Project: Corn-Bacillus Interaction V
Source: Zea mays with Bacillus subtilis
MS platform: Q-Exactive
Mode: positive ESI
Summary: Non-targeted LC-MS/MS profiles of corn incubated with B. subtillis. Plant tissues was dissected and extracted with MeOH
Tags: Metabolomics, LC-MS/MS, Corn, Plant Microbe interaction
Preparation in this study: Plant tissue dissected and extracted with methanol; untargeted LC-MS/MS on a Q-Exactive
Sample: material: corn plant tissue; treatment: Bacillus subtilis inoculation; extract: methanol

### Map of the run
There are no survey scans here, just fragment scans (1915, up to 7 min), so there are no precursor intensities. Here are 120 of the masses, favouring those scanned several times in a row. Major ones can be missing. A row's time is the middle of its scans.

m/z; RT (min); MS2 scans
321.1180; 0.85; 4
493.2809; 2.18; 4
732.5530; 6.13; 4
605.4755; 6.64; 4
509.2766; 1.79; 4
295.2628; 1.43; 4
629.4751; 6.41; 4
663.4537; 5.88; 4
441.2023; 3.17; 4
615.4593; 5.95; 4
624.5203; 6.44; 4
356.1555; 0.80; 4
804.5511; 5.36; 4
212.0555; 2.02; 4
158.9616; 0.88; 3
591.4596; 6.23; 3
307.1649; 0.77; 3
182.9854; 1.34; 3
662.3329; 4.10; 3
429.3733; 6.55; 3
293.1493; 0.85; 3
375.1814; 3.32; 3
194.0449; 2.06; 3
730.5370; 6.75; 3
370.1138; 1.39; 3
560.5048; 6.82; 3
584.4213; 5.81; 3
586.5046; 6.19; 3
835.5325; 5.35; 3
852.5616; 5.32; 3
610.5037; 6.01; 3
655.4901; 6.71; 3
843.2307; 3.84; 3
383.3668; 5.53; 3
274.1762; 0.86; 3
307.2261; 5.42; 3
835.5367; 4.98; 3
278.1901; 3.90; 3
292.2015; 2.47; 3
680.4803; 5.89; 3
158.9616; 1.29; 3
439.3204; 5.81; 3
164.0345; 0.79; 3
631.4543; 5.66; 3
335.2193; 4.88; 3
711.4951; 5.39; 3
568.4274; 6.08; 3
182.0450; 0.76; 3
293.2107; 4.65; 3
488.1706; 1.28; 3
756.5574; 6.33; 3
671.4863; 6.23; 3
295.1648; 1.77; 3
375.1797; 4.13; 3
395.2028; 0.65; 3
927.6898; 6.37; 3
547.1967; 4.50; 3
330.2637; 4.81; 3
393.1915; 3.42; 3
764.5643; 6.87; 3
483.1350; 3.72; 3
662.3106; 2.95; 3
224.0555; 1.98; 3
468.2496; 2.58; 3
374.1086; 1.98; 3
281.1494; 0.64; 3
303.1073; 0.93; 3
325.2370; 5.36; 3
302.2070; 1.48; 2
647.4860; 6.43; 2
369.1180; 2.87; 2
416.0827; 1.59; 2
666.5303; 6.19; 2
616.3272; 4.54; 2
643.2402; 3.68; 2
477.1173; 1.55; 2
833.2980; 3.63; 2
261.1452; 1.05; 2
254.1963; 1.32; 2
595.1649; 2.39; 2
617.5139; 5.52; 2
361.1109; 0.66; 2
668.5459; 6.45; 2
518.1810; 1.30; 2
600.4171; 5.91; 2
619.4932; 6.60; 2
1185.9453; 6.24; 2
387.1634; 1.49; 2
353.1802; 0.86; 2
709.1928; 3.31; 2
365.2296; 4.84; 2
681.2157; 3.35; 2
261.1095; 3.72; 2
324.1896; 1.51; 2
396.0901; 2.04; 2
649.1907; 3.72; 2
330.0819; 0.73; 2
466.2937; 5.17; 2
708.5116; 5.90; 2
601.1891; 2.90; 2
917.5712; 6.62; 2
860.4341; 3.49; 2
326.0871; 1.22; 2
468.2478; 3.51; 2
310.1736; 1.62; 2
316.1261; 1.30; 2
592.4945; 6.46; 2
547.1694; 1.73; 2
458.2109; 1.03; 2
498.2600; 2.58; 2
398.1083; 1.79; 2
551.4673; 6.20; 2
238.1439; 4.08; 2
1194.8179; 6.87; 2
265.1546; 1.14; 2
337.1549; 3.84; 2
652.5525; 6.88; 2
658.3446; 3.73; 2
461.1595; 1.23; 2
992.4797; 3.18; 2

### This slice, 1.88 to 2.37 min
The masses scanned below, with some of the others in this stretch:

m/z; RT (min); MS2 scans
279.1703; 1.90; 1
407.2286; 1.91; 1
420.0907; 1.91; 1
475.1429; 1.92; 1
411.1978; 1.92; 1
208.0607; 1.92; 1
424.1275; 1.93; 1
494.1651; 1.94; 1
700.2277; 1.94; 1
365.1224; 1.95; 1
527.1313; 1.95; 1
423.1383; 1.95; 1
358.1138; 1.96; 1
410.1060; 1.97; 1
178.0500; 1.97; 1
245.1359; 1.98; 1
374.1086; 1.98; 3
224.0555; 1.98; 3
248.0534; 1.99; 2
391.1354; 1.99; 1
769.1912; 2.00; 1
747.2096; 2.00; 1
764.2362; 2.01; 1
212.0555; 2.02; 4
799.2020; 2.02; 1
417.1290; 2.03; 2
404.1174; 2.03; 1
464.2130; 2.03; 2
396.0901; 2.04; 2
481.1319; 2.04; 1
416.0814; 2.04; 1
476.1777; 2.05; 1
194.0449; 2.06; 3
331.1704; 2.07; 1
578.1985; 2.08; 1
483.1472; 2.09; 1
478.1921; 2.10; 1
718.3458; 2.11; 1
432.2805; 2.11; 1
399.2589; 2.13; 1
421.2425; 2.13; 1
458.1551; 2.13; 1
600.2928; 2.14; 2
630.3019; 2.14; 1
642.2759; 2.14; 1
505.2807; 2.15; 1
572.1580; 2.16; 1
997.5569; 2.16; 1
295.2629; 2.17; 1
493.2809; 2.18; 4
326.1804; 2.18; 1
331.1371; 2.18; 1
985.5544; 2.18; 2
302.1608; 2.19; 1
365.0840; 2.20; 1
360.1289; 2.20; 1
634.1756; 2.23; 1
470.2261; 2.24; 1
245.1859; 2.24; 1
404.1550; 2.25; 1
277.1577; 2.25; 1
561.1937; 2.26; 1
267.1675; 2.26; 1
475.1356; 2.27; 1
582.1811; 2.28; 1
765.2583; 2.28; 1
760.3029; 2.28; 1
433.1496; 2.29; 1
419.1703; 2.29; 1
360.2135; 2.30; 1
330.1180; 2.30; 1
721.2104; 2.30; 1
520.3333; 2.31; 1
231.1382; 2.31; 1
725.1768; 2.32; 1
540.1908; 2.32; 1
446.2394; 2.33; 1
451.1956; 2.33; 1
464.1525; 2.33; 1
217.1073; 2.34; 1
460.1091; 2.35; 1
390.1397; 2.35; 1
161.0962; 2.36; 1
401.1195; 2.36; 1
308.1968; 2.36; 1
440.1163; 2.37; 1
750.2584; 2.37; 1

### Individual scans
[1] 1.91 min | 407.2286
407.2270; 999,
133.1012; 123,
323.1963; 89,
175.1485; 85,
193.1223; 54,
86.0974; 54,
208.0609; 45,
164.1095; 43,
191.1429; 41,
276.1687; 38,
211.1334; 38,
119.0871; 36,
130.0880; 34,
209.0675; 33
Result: By mass alone: 133.1012 C10H13+, 86.0974 C5H12N+.

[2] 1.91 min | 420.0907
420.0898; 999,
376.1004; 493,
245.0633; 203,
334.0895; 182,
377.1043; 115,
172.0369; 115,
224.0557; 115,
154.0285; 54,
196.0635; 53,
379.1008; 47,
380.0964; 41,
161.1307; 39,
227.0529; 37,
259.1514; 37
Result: C17H19NNaO10+; most likely C17H19NO10 as [M+Na]+. No structure assigned.
Peaks: 172.0369 = C8H7NNaO2+; 224.0557 = C10H10NO5+; 227.0529 = C8H12NaO6+; 245.0633 = C8H14NaO7+; 334.0895 = C14H17NNaO7+ loss of C3H2O3; 376.1004 = C16H19NNaO8+ loss of CO2; 420.0898 = precursor
Structure candidates for C17H19NO10 [M+Na]+, most likely first: 0.11 O=C(O)CC(=O)OCC1OC(OC2C(O)=Nc3ccccc32)C(O)C(O)C1O (in silico); 0.11 O=C(O)CC(=O)OCC1OC(Oc2cc3cc[nH]c3cc2O)C(O)C(O)C1O; 0.78 something else

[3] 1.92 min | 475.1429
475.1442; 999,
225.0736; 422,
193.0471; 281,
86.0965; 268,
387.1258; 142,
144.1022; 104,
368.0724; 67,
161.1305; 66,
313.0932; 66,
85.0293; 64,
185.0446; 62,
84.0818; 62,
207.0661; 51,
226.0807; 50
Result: By mass alone: 86.0965 C5H12N+, 85.0293 C4H5O2+, 84.0818 C5H10N+.

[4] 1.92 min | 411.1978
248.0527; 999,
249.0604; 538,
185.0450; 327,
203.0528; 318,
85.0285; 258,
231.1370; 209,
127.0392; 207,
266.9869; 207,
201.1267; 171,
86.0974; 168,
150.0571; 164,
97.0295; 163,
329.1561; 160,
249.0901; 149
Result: Formula candidates: C17H35N2O5S2+, score 0.09. By mass alone: 97.0295 C5H5O2+, 86.0974 C5H12N+, 85.0285 C4H5O2+.

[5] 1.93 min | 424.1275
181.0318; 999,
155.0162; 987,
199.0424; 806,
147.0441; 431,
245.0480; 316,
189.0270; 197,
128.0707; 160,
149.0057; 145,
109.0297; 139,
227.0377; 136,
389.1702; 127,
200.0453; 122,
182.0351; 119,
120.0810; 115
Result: By mass alone: 120.0810 C8H10N+.

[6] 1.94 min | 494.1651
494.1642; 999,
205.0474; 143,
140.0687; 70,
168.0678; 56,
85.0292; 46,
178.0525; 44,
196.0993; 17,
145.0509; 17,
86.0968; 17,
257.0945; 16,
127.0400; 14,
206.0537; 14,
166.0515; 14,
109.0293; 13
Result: Best ion formula, uncertain: C21H29NNaO11+. Another ion of the same compound would help confirm this.
Peaks: 85.0292 = C4H5O2+; 86.0968 = C5H12N+; 109.0293 = C6H5O2+; 127.0400 = C6H7O3+; 140.0687 = C5H11NNaO2+; 145.0509 = C7H8NNaO+•; 205.0474 = C9H10NaO4+; 494.1642 = precursor

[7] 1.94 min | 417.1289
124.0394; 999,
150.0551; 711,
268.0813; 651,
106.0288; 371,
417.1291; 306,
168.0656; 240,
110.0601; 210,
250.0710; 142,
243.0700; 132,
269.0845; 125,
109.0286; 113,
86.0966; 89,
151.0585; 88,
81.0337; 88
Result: By mass alone: 86.0966 C5H12N+.

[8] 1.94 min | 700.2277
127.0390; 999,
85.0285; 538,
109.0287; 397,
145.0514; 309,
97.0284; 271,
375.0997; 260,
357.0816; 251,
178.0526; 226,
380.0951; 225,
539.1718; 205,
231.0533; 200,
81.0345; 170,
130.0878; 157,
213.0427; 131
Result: Formula candidates: C38H35N3NaO9+, score 0.13. By mass alone: 85.0285 C4H5O2+, 81.0345 C5H5O+.

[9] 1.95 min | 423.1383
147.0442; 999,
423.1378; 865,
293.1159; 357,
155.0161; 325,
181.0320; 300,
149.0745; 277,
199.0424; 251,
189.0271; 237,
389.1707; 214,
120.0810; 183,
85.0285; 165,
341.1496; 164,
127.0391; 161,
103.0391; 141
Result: By mass alone: 120.0810 C8H10N+, 103.0391 C4H7O3+, 85.0285 C4H5O2+.

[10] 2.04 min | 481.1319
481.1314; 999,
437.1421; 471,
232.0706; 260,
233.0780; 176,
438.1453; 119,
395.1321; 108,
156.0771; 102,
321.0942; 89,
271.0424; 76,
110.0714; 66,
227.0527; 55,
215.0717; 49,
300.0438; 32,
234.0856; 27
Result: C20H26NaO12+; most likely C20H26O12 as [M+Na]+. No structure assigned.
Peaks: 215.0717 = C13H11O3+; 227.0527 = C8H12NaO6+; 232.0706 = C11H13NaO4+•; 233.0780 = C11H14NaO4+; 271.0424 = C9H12NaO8+; 321.0942 = C14H18NaO7+; 395.1321 = C17H24NaO9+ loss of C3H2O3; 437.1421 = C19H26NaO10+ loss of CO2; 481.1314 = precursor
Structure candidates for C20H26O12 [M+Na]+, most likely first: 0.19 COc1cc(C=CCO)cc(OC)c1OC1OC(COC(=O)CC(=O)O)C(O)C(O)C1O (in silico); 0.81 something else

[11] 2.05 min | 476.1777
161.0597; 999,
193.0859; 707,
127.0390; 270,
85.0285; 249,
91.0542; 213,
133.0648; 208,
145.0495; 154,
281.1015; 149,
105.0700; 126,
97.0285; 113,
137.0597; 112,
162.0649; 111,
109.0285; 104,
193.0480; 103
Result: Comes out with scan 10, and together they fit one molecule, C20H26O12, as [M+Na]+ there and [M+NH4]+ here. The ion is then C20H30NO12+.
Peaks: 85.0285 = C4H5O2+; 91.0542 = C7H7+; 97.0285 = C5H5O2+; 105.0700 = C8H9+; 109.0285 = C6H5O2+; 127.0390 = C6H7O3+; 133.0648 = C9H9O+; 137.0597 = C8H9O2+; 145.0495 = C6H9O4+; 161.0597 = C10H9O2+; 193.0859 = C11H13O3+; 281.1015 = C14H17O6+
Structure candidates for C20H26O12 [M+NH4]+, most likely first: 0.20 COc1cc(C=CCO)cc(OC)c1OC1OC(COC(=O)CC(=O)O)C(O)C(O)C1O (in silico); 0.80 something else

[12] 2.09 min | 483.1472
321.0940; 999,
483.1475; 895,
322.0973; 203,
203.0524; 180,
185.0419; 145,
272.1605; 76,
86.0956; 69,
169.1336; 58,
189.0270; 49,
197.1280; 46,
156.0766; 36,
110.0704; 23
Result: C20H28NaO12+; most likely C20H28O12 as [M+Na]+. No structure assigned.
Peaks: 185.0419 = C6H10NaO5+; 203.0524 = C6H12NaO6+; 321.0940 = C14H18NaO7+; 483.1475 = precursor
Structure candidates for C20H28O12 [M+Na]+, most likely first: 0.17 O=C(Cc1ccccc1)OCC1OC(OC2(CO)OC(CO)C(O)C2O)C(O)C(O)C1O; 0.05 O=C(Cc1ccccc1)OCC1OC(OC2OC(CO)C(O)C(O)C2O)C(O)C(O)C1O; 0.78 something else

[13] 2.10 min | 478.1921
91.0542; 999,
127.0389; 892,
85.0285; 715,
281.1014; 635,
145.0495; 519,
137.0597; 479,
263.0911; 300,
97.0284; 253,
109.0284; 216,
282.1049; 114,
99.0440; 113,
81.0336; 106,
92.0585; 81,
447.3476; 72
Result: Comes out with scan 12, and together they fit one molecule, C20H28O12, as [M+Na]+ there and [M+NH4]+ here. [M+NH4]+, C20H28O12, C1(O)C(OC2OC(CO)C(O)C(O)C2O)OC(COC(=O)Cc2ccccc2)C(O)C1O, 6-O-(Phenylacetyl)-alpha-D-glucopyranosyl alpha-D-glucopyranoside [level 2] A positional isomer or stereoisomer could give the same spectrum.
Peaks: 81.0336 = C5H5O+; 85.0285 = C4H5O2+; 91.0542 = C7H7+; 97.0284 = C5H5O2+; 99.0440 = C5H7O2+; 109.0284 = C6H5O2+; 127.0389 = C6H7O3+; 137.0597 = C8H9O2+; 145.0495 = C6H9O4+; 281.1014 = C14H17O6+

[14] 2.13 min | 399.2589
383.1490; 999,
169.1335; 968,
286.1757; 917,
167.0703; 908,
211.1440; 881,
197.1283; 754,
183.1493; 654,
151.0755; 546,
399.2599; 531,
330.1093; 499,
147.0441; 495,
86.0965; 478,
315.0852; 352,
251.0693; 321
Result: C19H35N4O5+; most likely C19H34N4O5 as [M+H]+. No structure assigned. This scan alone may not settle the call.
Peaks: 86.0965 = C5H12N+; 147.0441 = C9H7O2+; 151.0755 = C9H11O2+; 167.0703 = C9H11O3+; 169.1335 = C9H17N2O+; 183.1493 = C10H19N2O+; 197.1283 = C10H17N2O2+; 211.1440 = C11H19N2O2+; 286.1757 = C13H24N3O4+; 399.2599 = precursor

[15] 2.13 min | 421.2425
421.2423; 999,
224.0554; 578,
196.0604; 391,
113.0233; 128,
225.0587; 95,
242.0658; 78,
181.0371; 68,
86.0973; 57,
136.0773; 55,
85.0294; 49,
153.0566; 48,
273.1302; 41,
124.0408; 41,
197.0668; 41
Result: Comes out with scan 14, and together they fit one molecule, C19H34N4O5, as [M+H]+ there and [M+Na]+ here. The ion is then C19H34N4NaO5+.
Peaks: 85.0294 = C4H5O2+; 86.0973 = C5H12N+; 113.0233 = C5H5O3+; 196.0604 = C9H10NO4+; 197.0668 = C7H9N4O3+; 224.0554 = C10H10NO5+; 421.2423 = precursor

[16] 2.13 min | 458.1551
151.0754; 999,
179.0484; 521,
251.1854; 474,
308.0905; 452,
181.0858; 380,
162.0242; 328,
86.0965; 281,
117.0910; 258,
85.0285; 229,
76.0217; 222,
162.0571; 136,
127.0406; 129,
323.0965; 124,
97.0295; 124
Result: C19H28N3O8S+; most likely C19H27N3O8S as [M+H]+. No structure assigned. Class: Carboxylic acids and derivatives.
Peaks: 76.0217 = C2H6NS+; 85.0285 = C4H5O2+; 86.0965 = C5H12N+; 97.0295 = C5H5O2+; 117.0910 = C6H13O2+; 127.0406 = C9H5N+•; 151.0754 = C9H11O2+; 162.0242 = C8H6N2S+•; 181.0858 = C10H13O3+; 323.0965 = C16H19O5S+

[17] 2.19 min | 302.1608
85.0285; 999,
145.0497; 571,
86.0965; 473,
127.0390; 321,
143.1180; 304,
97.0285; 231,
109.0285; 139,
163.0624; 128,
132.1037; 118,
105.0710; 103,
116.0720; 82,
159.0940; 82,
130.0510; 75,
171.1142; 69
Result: Composition C14H24NO6+; not identified further.
Peaks: 85.0285 = C4H5O2+; 97.0285 = C5H5O2+; 105.0710 = C8H9+; 109.0285 = C6H5O2+; 127.0390 = C6H7O3+; 145.0497 = C6H9O4+; 163.0624 = C9H9NO2+•

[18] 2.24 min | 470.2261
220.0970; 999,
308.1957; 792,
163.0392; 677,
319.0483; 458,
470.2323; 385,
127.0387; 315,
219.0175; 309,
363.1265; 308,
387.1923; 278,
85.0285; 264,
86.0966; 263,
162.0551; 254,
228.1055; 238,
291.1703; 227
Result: Tentatively Di-caffeoyl-spermidine, O=C(C=Cc1ccc(O)c(O)c1)NCCCCNCCCNC(=O)C=Cc1ccc(O)c(O)c1 or a related isomer (C25H31N3O6, [M+H]+). This scan alone may not settle the call.
Peaks: 85.0285 = C4H5O2+; 86.0966 = C5H12N+; 127.0387 = C6H7O3+; 162.0551 = C9H8NO2+; 163.0392 = C9H7O3+; 220.0970 = C12H14NO3+; 291.1703 = C16H23N2O3+; 308.1957 = C16H26N3O3+; 387.1923 = C21H27N2O5+ loss of C4H5NO; 470.2323 = precursor
Structure candidates for C25H31N3O6 [M+H]+, most likely first: 0.14 Di-caffeoyl-spermidine, O=C(C=Cc1ccc(O)c(O)c1)NCCCCNCCCNC(=O)C=Cc1ccc(O)c(O)c1; 0.06 NCCCCN(CCCNC(=O)C=Cc1ccc(O)c(O)c1)C(=O)C=Cc1ccc(O)c(O)c1; 0.80 something else

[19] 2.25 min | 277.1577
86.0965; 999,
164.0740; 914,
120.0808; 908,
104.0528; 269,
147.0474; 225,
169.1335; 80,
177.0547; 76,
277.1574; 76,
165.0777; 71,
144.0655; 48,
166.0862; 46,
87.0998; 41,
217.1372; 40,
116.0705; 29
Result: C12H25N2O3S+; most likely C12H24N2O3S as [M+H]+. No structure assigned.
Peaks: 86.0965 = C5H12N+; 104.0528 = C4H10NS+; 120.0808 = C8H10N+; 144.0655 = C6H10NO3+; 147.0474 = C6H11O2S+; 164.0740 = C6H14NO2S+; 166.0862 = C9H12NO2+; 169.1335 = C9H17N2O+; 277.1574 = precursor
Structure candidates for C12H24N2O3S [M+H]+, most likely first: 0.12 COC(=O)C(CCSC)NC(=O)C(N)CC(C)C (in silico); 0.88 something else

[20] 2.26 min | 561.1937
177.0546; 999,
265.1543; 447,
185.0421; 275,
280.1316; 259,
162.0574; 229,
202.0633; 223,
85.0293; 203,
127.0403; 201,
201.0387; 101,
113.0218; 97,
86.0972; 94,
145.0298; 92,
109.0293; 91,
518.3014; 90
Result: By mass alone: 109.0293 C6H5O2+, 86.0972 C5H12N+, 85.0293 C4H5O2+.

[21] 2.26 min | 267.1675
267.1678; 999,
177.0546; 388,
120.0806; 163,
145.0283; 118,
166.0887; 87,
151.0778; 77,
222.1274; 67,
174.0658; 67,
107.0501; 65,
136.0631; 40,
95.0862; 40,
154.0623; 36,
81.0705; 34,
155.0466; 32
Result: By mass alone: 95.0862 C7H11+, 81.0705 C6H9+.

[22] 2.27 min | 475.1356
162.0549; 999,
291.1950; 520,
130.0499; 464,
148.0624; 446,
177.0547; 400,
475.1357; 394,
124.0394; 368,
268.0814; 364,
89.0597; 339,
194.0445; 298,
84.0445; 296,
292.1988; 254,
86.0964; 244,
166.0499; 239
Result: By mass alone: 130.0499 C5H8NO3+, 89.0597 C4H9O2+, 86.0964 C5H12N+, 84.0445 C4H6NO+.

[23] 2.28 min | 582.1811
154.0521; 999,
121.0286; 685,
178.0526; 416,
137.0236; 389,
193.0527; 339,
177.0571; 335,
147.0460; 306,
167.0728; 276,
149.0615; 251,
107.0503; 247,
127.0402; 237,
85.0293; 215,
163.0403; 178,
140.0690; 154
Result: Best ion formula, uncertain: C26H32NO14+.
Peaks: 85.0293 = C4H5O2+; 107.0503 = C7H7O+; 121.0286 = C7H5O2+; 137.0236 = C7H5O3+; 167.0728 = C12H9N+•; 177.0571 = C13H7N+•; 193.0527 = C13H7NO+•

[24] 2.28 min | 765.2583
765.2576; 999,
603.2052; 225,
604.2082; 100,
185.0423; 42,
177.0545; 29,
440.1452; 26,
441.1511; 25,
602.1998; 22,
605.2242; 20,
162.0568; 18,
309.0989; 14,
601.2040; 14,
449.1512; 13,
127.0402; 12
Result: Tentatively Eleutheroside E, COc1cc(C2OCC3C(c4cc(OC)c(OC5OC(CO)C(O)C(O)C5O)c(OC)c4)OCC23)cc(OC)c1OC1OC(CO)C(O)C(O)C1O or a related isomer (C34H46O18, [M+Na]+).
Peaks: 177.0545 = C10H9O3+; 185.0423 = C6H10NaO5+; 309.0989 = C15H17O7+; 441.1511 = C22H26NaO8+; 449.1512 = C15H29O15+; 603.2052 = C28H36NaO13+; 765.2576 = precursor

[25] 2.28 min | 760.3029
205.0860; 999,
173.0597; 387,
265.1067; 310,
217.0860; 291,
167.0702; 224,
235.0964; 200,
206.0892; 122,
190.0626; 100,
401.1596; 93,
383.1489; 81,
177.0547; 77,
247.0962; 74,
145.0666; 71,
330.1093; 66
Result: Elutes with scan 24, and together they fit one molecule, C34H46O18, as [M+Na]+ there and [M+NH4]+ here. [M+NH4]+, C34H46O18, COc1cc(C2OCC3C(c4cc(OC)c(OC5OC(CO)C(O)C(O)C5O)c(OC)c4)OCC23)cc(OC)c1OC1OC(CO)C(O)C(O)C1O, Eleutheroside E [level 2] A positional isomer or stereoisomer could give the same spectrum.
Peaks: 167.0702 = C9H11O3+; 173.0597 = C11H9O2+; 190.0626 = C11H10O3+•; 205.0860 = C12H13O3+; 217.0860 = C13H13O3+; 235.0964 = C13H15O4+; 247.0962 = C14H15O4+; 265.1067 = C14H17O5+; 383.1489 = C22H23O6+; 401.1596 = C22H25O7+

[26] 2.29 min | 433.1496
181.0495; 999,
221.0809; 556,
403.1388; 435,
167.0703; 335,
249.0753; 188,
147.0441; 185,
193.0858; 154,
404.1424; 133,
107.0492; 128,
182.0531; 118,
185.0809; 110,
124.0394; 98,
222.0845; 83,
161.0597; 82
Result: C22H25O9+; most likely C22H24O9 as [M+H]+. No structure assigned.
Peaks: 107.0492 = C7H7O+; 147.0441 = C9H7O2+; 161.0597 = C10H9O2+; 167.0703 = C9H11O3+; 181.0495 = C9H9O4+; 185.0809 = C9H13O4+; 193.0858 = C11H13O3+; 221.0809 = C12H13O4+; 249.0753 = C13H13O5+; 403.1388 = C21H23O8+ loss of CH2O
Structure candidates for C22H24O9 [M+H]+, most likely first: 0.18 C=C(C(=O)c1cc(OC)c(O)c(OC)c1)C(CO)C(=O)c1cc(OC)c(O)c(OC)c1; 0.09 COc1cc(C2OC(=O)C3C(c4cc(OC)c(O)c(OC)c4)OCC23)cc(OC)c1O (in silico); 0.73 something else

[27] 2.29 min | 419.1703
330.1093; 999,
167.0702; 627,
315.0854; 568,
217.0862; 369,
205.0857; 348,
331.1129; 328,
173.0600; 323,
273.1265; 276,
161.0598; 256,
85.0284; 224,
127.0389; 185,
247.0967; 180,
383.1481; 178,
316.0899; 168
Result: Tentatively syringaresinol, COc1cc(C2OCC3C(c4cc(OC)c(O)c(OC)c4)OCC23)cc(OC)c1O or a related isomer (C22H26O8, [M+H]+).
Peaks: 85.0284 = C4H5O2+; 127.0389 = C6H7O3+; 161.0598 = C10H9O2+; 167.0702 = C9H11O3+; 173.0600 = C11H9O2+; 205.0857 = C12H13O3+; 217.0862 = C13H13O3+; 247.0967 = C14H15O4+; 273.1265 = C20H17O+; 315.0854 = C17H15O6+; 330.1093 = C18H18O6+•; 383.1481 = C22H23O6+ loss of 2 H2O
Structure candidates for C22H26O8 [M+H]+, most likely first: 0.25 syringaresinol, COc1cc(C2OCC3C(c4cc(OC)c(O)c(OC)c4)OCC23)cc(OC)c1O; 0.75 something else

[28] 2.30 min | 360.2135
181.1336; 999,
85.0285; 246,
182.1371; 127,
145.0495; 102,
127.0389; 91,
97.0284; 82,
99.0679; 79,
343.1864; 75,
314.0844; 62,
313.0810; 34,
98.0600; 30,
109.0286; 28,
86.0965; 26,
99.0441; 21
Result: Best ion formula, uncertain: C16H30N3O6+.
Peaks: 85.0285 = C4H5O2+; 97.0284 = C5H5O2+; 127.0389 = C6H7O3+; 145.0495 = C6H9O4+; 181.1336 = C10H17N2O+; 343.1864 = C16H27N2O6+ loss of NH3

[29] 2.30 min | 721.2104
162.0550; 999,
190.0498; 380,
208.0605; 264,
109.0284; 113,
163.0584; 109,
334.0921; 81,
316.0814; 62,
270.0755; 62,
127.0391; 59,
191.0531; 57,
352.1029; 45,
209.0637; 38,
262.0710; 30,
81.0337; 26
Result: Best ion formula, uncertain: C32H42KO16+. Another ion of the same compound would help confirm this. Much of the strong signal is not assigned to this ion.

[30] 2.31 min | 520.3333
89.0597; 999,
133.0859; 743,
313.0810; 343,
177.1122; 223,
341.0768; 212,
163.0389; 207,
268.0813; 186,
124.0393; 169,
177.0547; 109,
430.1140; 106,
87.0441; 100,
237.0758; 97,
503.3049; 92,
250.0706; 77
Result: Likely undecaethylene glycol, OCCOCCOCCOCCOCCOCCOCCOCCOCCOCCOCCO (C22H46O12, [M+NH4]+). This scan alone may not settle the call.
Peaks: 87.0441 = C4H7O2+; 89.0597 = C4H9O2+ (*CCOCCO); 133.0859 = C6H13O3+ (*CCOCCOCCO); 163.0389 = C9H7O3+; 177.0547 = C10H9O3+; 177.1122 = C8H17O4+ (*CCOCCOCCOCCO); 237.0758 = C12H13O5+; 503.3049 = C22H47O12+ loss of NH3
Structure candidates for C22H46O12 [M+NH4]+, most likely first: 0.70 undecaethylene glycol, OCCOCCOCCOCCOCCOCCOCCOCCOCCOCCOCCO; 0.30 something else

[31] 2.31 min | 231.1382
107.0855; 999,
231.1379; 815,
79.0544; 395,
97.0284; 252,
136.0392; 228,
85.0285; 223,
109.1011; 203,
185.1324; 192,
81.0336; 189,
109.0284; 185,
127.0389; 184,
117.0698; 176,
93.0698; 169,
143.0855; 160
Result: Precursor loses CH2O2 to 185.1324. By mass alone: 143.0855 C11H11+, 117.0698 C9H9+, 109.1011 C8H13+, 107.0855 C8H11+, 93.0698 C7H9+, 85.0285 C4H5O2+, 79.0544 C6H7+.

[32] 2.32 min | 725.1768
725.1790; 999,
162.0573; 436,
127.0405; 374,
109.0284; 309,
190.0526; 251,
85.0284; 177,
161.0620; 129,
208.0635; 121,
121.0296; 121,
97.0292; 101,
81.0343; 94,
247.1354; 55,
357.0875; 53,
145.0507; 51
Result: By mass alone: 97.0292 C5H5O2+, 85.0284 C4H5O2+, 81.0343 C5H5O+.

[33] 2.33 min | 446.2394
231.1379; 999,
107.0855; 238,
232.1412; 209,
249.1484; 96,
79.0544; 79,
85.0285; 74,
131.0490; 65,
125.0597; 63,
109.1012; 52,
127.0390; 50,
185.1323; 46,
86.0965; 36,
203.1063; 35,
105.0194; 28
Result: C21H36NO9+; most likely C21H32O9 as [M+NH4]+. No structure assigned.
Peaks: 79.0544 = C6H7+; 85.0285 = C4H5O2+; 107.0855 = C8H11+; 109.1012 = C8H13+; 125.0597 = C7H9O2+; 127.0390 = C6H7O3+; 131.0490 = C9H7O+; 185.1323 = C14H17+; 231.1379 = C15H19O2+; 249.1484 = C15H21O3+

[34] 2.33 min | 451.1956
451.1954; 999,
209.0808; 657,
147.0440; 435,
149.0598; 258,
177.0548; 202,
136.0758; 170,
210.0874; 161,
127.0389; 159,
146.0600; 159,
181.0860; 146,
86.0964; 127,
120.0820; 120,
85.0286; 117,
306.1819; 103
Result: Comes out with scan 33, and the two masses fit one molecule, C21H32O9, as [M+NH4]+ there and [M+Na]+ here. From this scan alone: By mass alone: 86.0964 C5H12N+, 85.0286 C4H5O2+.

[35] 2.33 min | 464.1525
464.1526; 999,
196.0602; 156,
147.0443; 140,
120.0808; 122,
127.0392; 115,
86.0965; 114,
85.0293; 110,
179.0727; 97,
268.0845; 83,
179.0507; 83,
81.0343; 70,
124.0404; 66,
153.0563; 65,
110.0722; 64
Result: By mass alone: 124.0404 C6H6NO2+, 120.0808 C8H10N+, 86.0965 C5H12N+, 85.0293 C4H5O2+, 81.0343 C5H5O+.

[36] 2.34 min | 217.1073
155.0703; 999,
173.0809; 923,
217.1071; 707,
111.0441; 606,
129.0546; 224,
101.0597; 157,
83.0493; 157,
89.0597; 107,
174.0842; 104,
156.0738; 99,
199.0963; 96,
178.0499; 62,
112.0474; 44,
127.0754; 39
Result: Tentatively Lactone G (AA-DEG), O=C1CCCCC(=O)OCCOCCO1 (C10H16O5, [M+H]+).
Peaks: 83.0493 = C5H7O+; 89.0597 = C4H9O2+; 101.0597 = C5H9O2+; 111.0441 = C6H7O2+; 129.0546 = C6H9O3+ loss of C4H8O2; 155.0703 = C8H11O3+ loss of C2H6O2; 173.0809 = C8H13O4+ loss of C2H4O; 199.0963 = C10H15O4+ loss of H2O; 217.1071 = precursor
Structure candidates for C10H16O5 [M+H]+, most likely first: 0.62 Lactone G (AA-DEG), O=C1CCCCC(=O)OCCOCCO1; 0.38 something else

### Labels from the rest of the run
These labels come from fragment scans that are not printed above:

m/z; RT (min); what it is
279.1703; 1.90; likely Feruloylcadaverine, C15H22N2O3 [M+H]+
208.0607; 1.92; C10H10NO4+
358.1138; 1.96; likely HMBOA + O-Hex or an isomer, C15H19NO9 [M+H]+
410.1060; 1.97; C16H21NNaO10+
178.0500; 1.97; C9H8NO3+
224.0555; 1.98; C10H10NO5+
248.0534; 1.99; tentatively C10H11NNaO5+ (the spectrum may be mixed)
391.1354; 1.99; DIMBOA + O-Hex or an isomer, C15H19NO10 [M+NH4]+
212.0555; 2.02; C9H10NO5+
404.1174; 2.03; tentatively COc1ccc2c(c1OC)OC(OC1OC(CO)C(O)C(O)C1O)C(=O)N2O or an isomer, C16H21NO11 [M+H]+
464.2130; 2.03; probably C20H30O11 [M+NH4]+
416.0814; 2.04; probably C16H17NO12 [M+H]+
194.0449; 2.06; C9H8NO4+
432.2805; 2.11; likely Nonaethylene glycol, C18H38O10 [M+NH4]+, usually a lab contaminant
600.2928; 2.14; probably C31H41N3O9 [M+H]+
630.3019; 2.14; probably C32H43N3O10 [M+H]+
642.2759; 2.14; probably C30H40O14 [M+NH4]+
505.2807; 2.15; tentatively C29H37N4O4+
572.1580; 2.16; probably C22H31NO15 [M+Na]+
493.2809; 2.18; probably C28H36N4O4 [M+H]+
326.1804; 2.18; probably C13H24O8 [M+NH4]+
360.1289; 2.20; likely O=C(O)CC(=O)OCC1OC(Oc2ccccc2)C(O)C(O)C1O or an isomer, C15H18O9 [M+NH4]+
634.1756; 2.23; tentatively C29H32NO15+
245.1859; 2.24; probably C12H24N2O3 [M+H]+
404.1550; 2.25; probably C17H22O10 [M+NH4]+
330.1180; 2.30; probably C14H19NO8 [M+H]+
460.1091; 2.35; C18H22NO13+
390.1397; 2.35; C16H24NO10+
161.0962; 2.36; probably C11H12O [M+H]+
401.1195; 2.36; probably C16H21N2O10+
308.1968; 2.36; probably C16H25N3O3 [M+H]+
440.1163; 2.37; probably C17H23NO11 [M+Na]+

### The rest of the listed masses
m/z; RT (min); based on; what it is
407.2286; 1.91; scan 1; not assigned
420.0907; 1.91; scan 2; probably C17H19NO10 [M+Na]+
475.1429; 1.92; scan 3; not assigned
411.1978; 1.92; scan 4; not assigned
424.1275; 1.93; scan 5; not assigned
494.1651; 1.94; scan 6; tentatively C21H29NNaO11+
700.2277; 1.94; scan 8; not assigned
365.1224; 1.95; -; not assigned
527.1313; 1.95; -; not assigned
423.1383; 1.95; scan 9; not assigned
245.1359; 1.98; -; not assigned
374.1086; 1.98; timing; probably [M+H]+ of the molecule that gives 391.1354 (DIMBOA + O-Hex or an isomer)
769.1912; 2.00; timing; probably [2M+Na]+ of the molecule that gives 391.1354 (DIMBOA + O-Hex or an isomer)
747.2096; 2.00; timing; probably [2M+H]+ of the molecule that gives 391.1354 (DIMBOA + O-Hex or an isomer)
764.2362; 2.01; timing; probably [2M+NH4]+ of the molecule that gives 391.1354 (DIMBOA + O-Hex or an isomer)
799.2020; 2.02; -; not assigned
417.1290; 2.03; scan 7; not assigned
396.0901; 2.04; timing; probably [M+Na]+ of the molecule that gives 391.1354 (DIMBOA + O-Hex or an isomer)
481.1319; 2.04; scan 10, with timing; probably [M+Na]+ of the molecule that gives 476.1777 (C20H26O12)
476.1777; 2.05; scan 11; probably C20H26O12 [M+NH4]+
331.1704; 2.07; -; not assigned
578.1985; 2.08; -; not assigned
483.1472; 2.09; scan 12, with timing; probably [M+Na]+ of the molecule that gives 478.1921 (C20H28O12)
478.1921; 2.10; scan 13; putatively 6-O-(Phenylacetyl)-alpha-D-glucopyranosyl alpha-D-glucopyranoside or an isomer, C20H28O12 [M+NH4]+
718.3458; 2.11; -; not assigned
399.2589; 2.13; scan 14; probably C19H34N4O5 [M+H]+
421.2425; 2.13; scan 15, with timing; probably [M+Na]+ of the molecule that gives 399.2589 (C19H34N4O5)
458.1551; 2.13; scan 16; probably C19H27N3O8S [M+H]+
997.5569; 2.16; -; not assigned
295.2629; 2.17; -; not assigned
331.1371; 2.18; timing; probably [M+Na]+ of the molecule that gives 326.1804 (C13H24O8)
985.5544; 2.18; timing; probably [2M+H]+ of the molecule that gives 493.2809 (C28H36N4O4)
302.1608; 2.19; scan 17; C14H24NO6+
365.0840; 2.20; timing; probably [M+Na]+ of the molecule that gives 360.1289 (likely O=C(O)CC(=O)OCC1OC(Oc2ccccc2)C(O)C(O)C1O or an isomer)
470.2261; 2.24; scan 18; tentatively Di-caffeoyl-spermidine or an isomer, C25H31N3O6 [M+H]+
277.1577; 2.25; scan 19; probably C12H24N2O3S [M+H]+
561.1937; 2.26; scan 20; not assigned
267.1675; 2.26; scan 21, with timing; probably [M+Na]+ of the molecule that gives 245.1859 (C12H24N2O3)
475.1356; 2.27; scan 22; not assigned
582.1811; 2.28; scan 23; tentatively C26H32NO14+
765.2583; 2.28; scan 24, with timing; probably [M+Na]+ of the molecule that gives 760.3029 (putatively Eleutheroside E or an isomer)
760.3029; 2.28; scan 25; putatively Eleutheroside E or an isomer, C34H46O18 [M+NH4]+
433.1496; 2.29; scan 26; probably C22H24O9 [M+H]+
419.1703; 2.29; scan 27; tentatively syringaresinol or an isomer, C22H26O8 [M+H]+
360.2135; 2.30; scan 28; tentatively C16H30N3O6+
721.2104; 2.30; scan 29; tentatively C32H42KO16+ (the spectrum may be mixed)
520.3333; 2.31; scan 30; likely undecaethylene glycol, C22H46O12 [M+NH4]+, usually a lab contaminant
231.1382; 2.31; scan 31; not assigned
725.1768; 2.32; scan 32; not assigned
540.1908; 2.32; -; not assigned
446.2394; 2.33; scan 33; probably C21H32O9 [M+NH4]+
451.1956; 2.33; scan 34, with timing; probably [M+Na]+ of the molecule that gives 446.2394 (C21H32O9)
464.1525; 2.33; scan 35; not assigned
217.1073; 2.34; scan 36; tentatively Lactone G (AA-DEG), C10H16O5 [M+H]+, usually a lab contaminant
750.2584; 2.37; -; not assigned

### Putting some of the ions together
- At 1.99 min, 6 masses probably come from one molecule, DIMBOA + O-Hex or an isomer (C15H19NO10): 391.1354 [M+NH4]+, 374.1086 [M+H]+, 396.0901 [M+Na]+, 747.2096 [2M+H]+, 769.1912 [2M+Na]+ and 764.2362 [2M+NH4]+.
- At 2.05 min, 2 masses probably come from one molecule, C20H26O12: 476.1777 [M+NH4]+ and 481.1319 [M+Na]+.
- At 2.10 min, 2 masses probably come from one molecule, putatively 6-O-(Phenylacetyl)-alpha-D-glucopyranosyl alpha-D-glucopyranoside or an isomer (C20H28O12): 478.1921 [M+NH4]+ and 483.1472 [M+Na]+.
- At 2.13 min, 2 masses probably come from one molecule, C19H34N4O5: 399.2589 [M+H]+ and 421.2425 [M+Na]+.
- At 2.18 min, 2 masses probably come from one molecule, C28H36N4O4: 493.2809 [M+H]+ and 985.5544 [2M+H]+.
- At 2.18 min, 2 masses probably come from one molecule, C13H24O8: 326.1804 [M+NH4]+ and 331.1371 [M+Na]+.
- At 2.20 min, 2 masses probably come from one molecule, likely O=C(O)CC(=O)OCC1OC(Oc2ccccc2)C(O)C(O)C1O or an isomer (C15H18O9): 360.1289 [M+NH4]+ and 365.0840 [M+Na]+.
- At 2.24 min, 2 masses probably come from one molecule, C12H24N2O3: 245.1859 [M+H]+ and 267.1675 [M+Na]+.
- At 2.28 min, 2 masses probably come from one molecule, putatively Eleutheroside E or an isomer (C34H46O18): 760.3029 [M+NH4]+ and 765.2583 [M+Na]+.
- At 2.33 min, 2 masses probably come from one molecule, C21H32O9: 446.2394 [M+NH4]+ and 451.1956 [M+Na]+.